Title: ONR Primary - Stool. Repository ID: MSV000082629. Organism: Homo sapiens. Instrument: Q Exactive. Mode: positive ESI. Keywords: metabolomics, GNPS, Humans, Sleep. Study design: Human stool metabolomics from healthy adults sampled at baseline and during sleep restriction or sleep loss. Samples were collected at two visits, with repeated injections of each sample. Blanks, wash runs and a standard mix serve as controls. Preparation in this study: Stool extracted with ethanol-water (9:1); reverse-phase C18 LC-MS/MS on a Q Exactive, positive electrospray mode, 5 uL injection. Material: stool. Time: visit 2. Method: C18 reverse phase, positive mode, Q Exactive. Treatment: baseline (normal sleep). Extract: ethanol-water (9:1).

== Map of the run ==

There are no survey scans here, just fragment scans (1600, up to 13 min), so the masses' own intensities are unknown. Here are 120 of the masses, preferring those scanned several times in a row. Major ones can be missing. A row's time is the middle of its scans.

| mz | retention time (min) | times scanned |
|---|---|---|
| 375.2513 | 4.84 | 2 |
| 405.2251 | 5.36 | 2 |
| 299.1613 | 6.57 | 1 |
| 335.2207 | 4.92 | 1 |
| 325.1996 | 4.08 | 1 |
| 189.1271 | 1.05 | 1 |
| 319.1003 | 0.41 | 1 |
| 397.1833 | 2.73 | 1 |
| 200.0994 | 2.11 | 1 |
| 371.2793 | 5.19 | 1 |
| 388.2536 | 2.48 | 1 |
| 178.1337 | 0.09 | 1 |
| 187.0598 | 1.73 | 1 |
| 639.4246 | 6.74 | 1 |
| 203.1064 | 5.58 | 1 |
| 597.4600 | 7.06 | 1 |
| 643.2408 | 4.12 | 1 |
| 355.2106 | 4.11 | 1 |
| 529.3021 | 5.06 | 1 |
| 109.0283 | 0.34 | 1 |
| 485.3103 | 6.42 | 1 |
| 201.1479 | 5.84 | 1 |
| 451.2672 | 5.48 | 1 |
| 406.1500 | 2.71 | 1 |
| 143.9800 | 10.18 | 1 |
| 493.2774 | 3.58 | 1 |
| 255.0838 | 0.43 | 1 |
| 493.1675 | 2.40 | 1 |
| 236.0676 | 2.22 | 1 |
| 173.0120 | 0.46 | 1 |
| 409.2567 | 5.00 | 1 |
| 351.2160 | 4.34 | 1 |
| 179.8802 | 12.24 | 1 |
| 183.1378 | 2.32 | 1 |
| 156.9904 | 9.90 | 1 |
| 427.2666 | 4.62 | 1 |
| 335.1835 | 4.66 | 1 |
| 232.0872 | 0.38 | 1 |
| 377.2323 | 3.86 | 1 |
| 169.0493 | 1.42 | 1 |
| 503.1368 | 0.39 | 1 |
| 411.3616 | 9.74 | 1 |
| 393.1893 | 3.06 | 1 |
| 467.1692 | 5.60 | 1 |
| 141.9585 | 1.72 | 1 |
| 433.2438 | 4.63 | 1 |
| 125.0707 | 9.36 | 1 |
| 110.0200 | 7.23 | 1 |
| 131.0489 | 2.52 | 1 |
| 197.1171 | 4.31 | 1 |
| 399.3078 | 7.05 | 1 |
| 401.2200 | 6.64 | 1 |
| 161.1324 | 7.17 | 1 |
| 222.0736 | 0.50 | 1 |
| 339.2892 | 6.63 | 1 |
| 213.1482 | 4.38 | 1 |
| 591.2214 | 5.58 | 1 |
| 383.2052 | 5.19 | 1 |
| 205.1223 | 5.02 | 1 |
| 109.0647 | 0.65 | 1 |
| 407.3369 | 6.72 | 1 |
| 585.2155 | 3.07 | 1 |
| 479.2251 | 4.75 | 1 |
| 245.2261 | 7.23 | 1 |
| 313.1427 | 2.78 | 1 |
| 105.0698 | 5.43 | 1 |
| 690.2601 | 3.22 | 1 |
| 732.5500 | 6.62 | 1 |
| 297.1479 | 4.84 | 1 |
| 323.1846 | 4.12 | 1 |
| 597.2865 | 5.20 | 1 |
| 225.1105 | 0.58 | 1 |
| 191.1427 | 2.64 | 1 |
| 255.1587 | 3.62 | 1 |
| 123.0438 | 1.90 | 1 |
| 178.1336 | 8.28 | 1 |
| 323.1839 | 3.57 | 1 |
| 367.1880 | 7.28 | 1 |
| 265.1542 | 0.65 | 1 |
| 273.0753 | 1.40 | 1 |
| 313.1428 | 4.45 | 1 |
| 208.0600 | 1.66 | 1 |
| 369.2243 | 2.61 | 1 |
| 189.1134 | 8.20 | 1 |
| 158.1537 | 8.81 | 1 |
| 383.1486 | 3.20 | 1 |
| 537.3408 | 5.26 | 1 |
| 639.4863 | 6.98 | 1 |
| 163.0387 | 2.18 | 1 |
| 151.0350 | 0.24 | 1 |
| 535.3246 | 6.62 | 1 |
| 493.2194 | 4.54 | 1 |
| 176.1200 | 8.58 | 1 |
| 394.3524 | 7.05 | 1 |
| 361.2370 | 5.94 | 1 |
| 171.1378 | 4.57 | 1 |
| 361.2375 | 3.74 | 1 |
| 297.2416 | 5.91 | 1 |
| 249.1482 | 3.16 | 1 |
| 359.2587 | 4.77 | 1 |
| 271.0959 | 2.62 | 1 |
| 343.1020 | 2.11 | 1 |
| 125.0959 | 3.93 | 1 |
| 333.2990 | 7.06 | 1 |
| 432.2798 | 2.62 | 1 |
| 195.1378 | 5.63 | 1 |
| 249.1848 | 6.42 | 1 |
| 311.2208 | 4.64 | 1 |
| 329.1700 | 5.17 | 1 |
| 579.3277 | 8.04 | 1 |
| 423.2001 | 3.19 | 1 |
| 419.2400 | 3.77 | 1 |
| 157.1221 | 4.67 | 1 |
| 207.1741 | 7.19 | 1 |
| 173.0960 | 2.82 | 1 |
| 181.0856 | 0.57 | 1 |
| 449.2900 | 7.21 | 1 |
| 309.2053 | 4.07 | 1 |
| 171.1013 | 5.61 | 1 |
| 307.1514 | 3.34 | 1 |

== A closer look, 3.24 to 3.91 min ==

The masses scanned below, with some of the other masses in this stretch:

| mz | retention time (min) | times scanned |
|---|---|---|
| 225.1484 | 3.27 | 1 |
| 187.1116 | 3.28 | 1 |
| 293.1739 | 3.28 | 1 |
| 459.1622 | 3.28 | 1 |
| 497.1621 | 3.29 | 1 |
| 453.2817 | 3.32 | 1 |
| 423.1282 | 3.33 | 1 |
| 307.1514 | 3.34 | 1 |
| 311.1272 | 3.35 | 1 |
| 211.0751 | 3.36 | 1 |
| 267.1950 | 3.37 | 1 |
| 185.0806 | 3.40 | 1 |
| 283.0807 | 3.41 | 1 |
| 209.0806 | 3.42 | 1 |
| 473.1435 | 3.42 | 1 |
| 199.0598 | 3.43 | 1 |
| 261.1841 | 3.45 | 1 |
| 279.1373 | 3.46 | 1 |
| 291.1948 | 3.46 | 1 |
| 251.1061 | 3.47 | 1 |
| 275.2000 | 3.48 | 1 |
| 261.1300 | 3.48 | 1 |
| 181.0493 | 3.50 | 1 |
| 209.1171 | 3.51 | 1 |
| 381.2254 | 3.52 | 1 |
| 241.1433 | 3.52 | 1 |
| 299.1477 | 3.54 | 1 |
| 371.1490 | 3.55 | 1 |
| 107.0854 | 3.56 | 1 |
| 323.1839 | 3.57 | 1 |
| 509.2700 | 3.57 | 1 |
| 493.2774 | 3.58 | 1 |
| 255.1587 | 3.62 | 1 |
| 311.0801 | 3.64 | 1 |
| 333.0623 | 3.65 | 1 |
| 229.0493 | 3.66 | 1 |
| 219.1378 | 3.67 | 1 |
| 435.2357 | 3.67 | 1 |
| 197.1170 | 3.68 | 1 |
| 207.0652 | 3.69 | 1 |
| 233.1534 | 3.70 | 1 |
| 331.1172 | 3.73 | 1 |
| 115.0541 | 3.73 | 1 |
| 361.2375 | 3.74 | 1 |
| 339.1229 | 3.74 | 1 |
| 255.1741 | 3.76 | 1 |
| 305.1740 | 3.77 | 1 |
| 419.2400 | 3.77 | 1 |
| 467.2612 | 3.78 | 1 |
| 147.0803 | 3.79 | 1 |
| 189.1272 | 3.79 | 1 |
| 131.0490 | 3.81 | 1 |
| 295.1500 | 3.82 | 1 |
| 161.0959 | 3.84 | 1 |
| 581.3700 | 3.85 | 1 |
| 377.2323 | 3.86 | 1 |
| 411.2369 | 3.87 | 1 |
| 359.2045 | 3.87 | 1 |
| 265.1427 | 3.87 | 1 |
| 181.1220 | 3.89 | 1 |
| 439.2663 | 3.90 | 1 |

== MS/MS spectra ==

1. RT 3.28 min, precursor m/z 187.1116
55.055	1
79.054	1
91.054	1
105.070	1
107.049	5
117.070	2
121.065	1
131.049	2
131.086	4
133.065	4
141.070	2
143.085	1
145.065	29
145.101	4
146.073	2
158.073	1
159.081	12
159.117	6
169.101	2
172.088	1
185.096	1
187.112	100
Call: Fragments: 159.117 C12H15+, 159.081 C11H11O+, 145.065 C10H9O+, 107.049 C7H7O+. Ion formula C13H15O+; adduct and structure open. Confidence 0.99.

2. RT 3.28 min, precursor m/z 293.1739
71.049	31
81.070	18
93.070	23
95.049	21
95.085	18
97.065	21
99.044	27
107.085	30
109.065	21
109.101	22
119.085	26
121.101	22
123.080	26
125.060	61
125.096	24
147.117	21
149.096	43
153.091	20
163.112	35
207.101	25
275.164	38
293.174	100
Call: Assigned product ions: 149.096 C10H13O+, 125.060 C7H9O2+. Ion formula C17H25O4+; adduct and structure open. Confidence 0.99.

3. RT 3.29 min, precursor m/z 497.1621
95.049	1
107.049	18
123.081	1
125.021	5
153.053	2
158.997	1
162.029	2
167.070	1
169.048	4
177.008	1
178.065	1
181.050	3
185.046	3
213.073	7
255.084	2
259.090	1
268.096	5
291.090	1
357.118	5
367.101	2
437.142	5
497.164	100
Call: Assigned product ions: 437.142 C19H26NaO10+, 357.118 C16H21O9+, 213.073 C8H14NaO5+, 169.048 C6H10NaO4+, 125.021 C4H6NaO3+, 107.049 C7H7O+. Ion C21H30NaO12+, likely [M+Na]+ of C21H30O12; structure open. Confidence 0.98.

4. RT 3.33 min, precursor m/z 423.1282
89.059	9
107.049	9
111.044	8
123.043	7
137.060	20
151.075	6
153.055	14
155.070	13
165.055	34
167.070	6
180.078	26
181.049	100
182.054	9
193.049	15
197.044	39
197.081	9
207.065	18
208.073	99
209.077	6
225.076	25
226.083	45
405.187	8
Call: Fragments: 197.044 C9H9O5+, 181.049 C9H9O4+. Ion C20H23O10+, likely [M+H]+ of C20H22O10; structure open. Confidence 0.98.
Structure candidates for C20H22O10 [M+H]+, most likely first:
- COc1cc(C(=O)C(CO)Oc2c(OC)cc(C(=O)O)cc2OC)cc(OC)c1O 0.47
- none of these 0.53

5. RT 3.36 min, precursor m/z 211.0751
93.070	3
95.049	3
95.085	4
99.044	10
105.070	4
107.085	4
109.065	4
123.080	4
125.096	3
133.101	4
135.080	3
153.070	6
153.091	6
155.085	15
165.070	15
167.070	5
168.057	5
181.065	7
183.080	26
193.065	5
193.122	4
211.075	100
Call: Assigned product ions: 183.080 C13H11O+, 155.085 C12H11+. Ion formula C14H11O2+; adduct and structure open. Confidence 1.00.

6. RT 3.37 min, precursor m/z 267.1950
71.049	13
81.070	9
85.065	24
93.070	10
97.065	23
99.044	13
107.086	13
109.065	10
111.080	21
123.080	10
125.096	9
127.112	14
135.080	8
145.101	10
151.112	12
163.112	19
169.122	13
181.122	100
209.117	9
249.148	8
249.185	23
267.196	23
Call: Assigned ions: 249.185 C16H25O2+, 181.122 C11H17O2+, 163.112 C11H15O+, 111.080 C7H11O+, 97.065 C6H9O+, 85.065 C5H9O+. Ion formula C16H27O3+; adduct and structure open. Confidence 0.98.

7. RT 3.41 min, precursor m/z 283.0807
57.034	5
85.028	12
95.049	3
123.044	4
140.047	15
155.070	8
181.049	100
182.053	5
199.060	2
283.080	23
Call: Ion C13H15O7+, likely [M+H]+ of C13H14O7; structure open. Confidence 0.80. Class: Benzene and substituted derivatives.
Structure candidates for C13H14O7 [M+H]+, most likely first:
- COc1cc(C(=O)OC2COC(=O)C2)cc(OC)c1O (in silico) 0.19
- none of these 0.81

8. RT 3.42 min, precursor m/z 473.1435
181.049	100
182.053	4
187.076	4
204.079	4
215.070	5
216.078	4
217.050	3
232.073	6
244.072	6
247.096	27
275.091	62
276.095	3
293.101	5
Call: Assigned product ions: 275.091 C15H15O5+, 247.096 C14H15O4+, 215.070 C13H11O3+, 181.049 C9H9O4+. Ion formula C24H25O10+; adduct and structure open. Confidence 0.98.

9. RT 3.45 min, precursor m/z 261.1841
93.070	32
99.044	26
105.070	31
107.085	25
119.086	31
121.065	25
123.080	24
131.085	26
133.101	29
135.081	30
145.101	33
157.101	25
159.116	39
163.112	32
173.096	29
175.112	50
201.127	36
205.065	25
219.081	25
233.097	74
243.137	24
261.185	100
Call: Peaks explained: 201.127 C14H17O+, 175.112 C12H15O+, 163.112 C11H15O+, 159.116 C12H15+, 145.101 C11H13+, 93.070 C7H9+. Ion formula C17H25O2+; adduct and structure open. Confidence 0.99.

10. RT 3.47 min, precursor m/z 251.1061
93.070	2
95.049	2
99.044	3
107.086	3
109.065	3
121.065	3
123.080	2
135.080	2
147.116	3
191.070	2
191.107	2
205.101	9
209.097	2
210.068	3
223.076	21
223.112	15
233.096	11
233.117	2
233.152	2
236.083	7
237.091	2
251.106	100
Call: Assigned ions: 233.096 C17H13O+, 223.112 C16H15O+, 223.076 C15H11O2+, 205.101 C16H13+. Ion formula C17H15O2+; adduct and structure open. Confidence 1.00.

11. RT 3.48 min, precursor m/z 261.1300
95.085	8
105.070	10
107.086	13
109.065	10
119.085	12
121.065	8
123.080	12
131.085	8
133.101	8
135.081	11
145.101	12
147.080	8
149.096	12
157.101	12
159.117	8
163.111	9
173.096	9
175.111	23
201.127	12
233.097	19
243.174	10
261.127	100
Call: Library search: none. Formula: undetermined. Small ions: 149.096 C10H13O+, 145.101 C11H13+, 123.080 C8H11O+, 119.085 C9H11+, 107.086 C8H11+.

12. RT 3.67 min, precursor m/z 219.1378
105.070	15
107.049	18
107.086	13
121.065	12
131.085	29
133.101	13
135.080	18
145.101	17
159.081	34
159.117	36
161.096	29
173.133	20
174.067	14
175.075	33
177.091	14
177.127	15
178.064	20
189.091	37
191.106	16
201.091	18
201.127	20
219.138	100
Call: Assigned product ions: 189.091 C12H13O2+, 159.117 C12H15+, 159.081 C11H11O+. Ion formula C14H19O2+; adduct and structure open. Confidence 1.00.

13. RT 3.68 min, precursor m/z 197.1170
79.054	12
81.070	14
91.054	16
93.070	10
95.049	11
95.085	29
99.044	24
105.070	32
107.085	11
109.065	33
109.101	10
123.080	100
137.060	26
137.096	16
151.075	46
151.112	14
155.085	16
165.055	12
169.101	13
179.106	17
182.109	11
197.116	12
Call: Fragments: 151.075 C9H11O2+, 123.080 C8H11O+, 109.065 C7H9O+. Ion formula C11H17O3+; adduct and structure open. Confidence 1.00.

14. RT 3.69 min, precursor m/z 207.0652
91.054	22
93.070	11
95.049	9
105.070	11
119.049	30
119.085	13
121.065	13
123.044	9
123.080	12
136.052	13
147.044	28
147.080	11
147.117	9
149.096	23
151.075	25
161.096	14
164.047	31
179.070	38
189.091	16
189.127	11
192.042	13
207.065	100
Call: Assigned product ions: 179.070 C10H11O3+, 151.075 C9H11O2+, 147.044 C9H7O2+, 119.049 C8H7O+. Ion formula C11H11O4+; adduct and structure open. Confidence 1.00.

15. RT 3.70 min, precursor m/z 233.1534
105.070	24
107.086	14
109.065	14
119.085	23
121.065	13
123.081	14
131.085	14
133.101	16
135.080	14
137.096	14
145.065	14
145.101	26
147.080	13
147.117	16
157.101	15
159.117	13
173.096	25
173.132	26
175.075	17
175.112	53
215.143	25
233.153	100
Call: Fragments: 175.112 C12H15O+, 173.132 C13H17+, 173.096 C12H13O+, 145.101 C11H13+. Ion formula C15H21O2+; adduct and structure open. Confidence 1.00.

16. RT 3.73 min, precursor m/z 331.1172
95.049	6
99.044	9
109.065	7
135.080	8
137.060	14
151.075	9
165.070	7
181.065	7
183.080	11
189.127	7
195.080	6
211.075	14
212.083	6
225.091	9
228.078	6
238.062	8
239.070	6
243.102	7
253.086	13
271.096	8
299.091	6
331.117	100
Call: Peaks explained: 253.086 C16H13O3+, 211.075 C14H11O2+, 183.080 C13H11O+, 151.075 C9H11O2+, 137.060 C8H9O2+, 99.044 C5H7O2+. Ion C18H19O6+, likely [M+H]+ of C18H18O6; structure open. Confidence 0.72.

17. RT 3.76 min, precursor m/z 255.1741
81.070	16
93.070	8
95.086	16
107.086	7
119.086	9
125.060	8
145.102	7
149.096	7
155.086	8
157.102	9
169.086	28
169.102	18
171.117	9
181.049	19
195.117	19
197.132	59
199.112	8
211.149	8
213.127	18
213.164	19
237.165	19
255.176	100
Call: Fragments: 237.165 C18H21+, 213.164 C16H21+, 213.127 C15H17O+, 197.132 C15H17+, 195.117 C15H15+, 169.102 C13H13+. Best ion formula, uncertain: C18H23O+. Confidence 0.83.

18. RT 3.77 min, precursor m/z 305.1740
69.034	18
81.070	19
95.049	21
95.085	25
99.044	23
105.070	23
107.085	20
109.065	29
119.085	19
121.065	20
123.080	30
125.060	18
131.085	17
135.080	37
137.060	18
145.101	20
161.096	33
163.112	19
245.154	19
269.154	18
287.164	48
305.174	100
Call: Ion formula C18H25O4+; adduct and structure open. Another ion of the same compound would help confirm this. Confidence 0.95.

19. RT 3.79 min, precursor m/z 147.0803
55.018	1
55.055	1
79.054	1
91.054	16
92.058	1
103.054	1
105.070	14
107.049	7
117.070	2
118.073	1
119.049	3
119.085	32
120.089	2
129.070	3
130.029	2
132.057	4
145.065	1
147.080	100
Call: Ion formula C10H11O+; adduct and structure open. Confidence 1.00.

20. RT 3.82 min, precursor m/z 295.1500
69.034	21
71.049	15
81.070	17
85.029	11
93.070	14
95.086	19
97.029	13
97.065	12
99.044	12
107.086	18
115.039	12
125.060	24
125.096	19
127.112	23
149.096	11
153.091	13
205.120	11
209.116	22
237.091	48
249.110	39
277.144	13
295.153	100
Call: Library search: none. Formula: undetermined. Neutral losses: C2H6O to 249.110. Small ions: 127.112 C8H15O+, 125.096 C8H13O+, 125.060 C7H9O2+, 95.086 C7H11+, 69.034 C4H5O+.

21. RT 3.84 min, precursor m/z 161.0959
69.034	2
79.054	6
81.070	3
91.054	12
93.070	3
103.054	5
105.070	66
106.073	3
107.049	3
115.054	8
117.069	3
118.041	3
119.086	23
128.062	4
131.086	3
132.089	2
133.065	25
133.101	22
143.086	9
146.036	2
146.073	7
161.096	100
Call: Peaks explained: 143.086 C11H11+, 133.101 C10H13+, 133.065 C9H9O+, 119.086 C9H11+, 105.070 C8H9+, 91.054 C7H7+. Ion formula C11H13O+; adduct and structure open. Confidence 1.00.

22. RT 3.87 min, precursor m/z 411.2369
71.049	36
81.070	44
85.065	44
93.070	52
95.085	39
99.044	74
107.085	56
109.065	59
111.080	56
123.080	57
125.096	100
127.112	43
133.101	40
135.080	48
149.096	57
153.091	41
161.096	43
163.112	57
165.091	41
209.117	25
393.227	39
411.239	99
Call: Ion formula C22H35O7+; adduct and structure open. This scan alone may not settle the call. Confidence 0.95.

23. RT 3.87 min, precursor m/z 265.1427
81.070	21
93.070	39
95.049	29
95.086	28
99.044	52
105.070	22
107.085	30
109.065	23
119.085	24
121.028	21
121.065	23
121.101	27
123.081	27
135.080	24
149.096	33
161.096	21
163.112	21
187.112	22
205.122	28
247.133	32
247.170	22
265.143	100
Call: Best ion formula, uncertain: C15H21O4+. This scan alone may not settle the call. Confidence 0.86.

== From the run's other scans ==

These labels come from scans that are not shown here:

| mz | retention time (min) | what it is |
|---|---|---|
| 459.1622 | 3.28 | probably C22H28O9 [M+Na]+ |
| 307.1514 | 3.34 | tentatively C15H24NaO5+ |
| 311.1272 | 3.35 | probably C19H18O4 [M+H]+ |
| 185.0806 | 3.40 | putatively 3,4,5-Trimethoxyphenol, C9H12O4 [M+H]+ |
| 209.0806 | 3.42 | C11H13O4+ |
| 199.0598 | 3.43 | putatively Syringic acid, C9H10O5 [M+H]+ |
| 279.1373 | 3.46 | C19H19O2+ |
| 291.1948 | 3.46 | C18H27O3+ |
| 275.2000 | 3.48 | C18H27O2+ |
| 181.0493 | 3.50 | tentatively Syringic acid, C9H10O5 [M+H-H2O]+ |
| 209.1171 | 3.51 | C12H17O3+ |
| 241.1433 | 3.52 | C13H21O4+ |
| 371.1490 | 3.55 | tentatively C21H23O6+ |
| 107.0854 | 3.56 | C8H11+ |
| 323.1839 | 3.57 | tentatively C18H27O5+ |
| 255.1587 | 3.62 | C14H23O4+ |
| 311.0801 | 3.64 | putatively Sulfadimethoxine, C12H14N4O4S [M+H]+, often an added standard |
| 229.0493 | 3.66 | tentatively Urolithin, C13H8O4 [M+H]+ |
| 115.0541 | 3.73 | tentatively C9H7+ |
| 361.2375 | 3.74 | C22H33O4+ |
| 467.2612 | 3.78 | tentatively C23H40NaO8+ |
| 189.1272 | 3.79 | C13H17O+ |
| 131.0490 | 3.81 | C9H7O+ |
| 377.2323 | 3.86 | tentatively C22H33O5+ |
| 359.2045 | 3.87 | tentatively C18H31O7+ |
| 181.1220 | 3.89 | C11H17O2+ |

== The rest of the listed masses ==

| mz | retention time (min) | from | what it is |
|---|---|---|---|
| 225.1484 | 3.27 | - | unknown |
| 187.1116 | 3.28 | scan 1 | C13H15O+ |
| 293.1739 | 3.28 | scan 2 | C17H25O4+ |
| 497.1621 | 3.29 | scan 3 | probably C21H30O12 [M+Na]+ |
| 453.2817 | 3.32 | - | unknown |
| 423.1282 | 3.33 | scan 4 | probably C20H22O10 [M+H]+ |
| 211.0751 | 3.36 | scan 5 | C14H11O2+ |
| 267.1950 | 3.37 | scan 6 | C16H27O3+ |
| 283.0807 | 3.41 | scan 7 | probably C13H14O7 [M+H]+ |
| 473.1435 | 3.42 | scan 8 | C24H25O10+ |
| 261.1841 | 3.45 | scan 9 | C17H25O2+ |
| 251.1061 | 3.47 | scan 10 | C17H15O2+ |
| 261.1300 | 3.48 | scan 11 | unknown |
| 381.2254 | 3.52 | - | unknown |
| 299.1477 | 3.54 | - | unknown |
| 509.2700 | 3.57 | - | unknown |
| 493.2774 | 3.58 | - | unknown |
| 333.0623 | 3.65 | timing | probably [M+Na]+ of the molecule that gives 311.0801 (putatively Sulfadimethoxine), often an added standard |
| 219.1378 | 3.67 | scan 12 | C14H19O2+ |
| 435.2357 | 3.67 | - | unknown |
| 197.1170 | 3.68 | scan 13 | C11H17O3+ |
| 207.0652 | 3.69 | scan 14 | C11H11O4+ |
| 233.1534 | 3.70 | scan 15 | C15H21O2+ |
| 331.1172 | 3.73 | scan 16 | probably C18H18O6 [M+H]+ |
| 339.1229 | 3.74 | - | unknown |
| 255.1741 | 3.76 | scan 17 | tentatively C18H23O+ |
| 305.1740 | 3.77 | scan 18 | probably C18H25O4+ |
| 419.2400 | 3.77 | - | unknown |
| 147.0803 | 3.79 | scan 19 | C10H11O+ |
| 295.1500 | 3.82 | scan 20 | unknown |
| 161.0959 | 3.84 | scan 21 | C11H13O+ |
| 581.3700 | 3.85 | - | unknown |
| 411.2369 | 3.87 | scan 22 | probably C22H35O7+ |
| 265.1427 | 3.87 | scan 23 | tentatively C15H21O4+ |
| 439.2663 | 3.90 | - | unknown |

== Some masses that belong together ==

- At 3.64 min, 2 masses probably come from one molecule, putatively Sulfadimethoxine (C12H14N4O4S), often an added standard: 311.0801 [M+H]+ and 333.0623 [M+Na]+.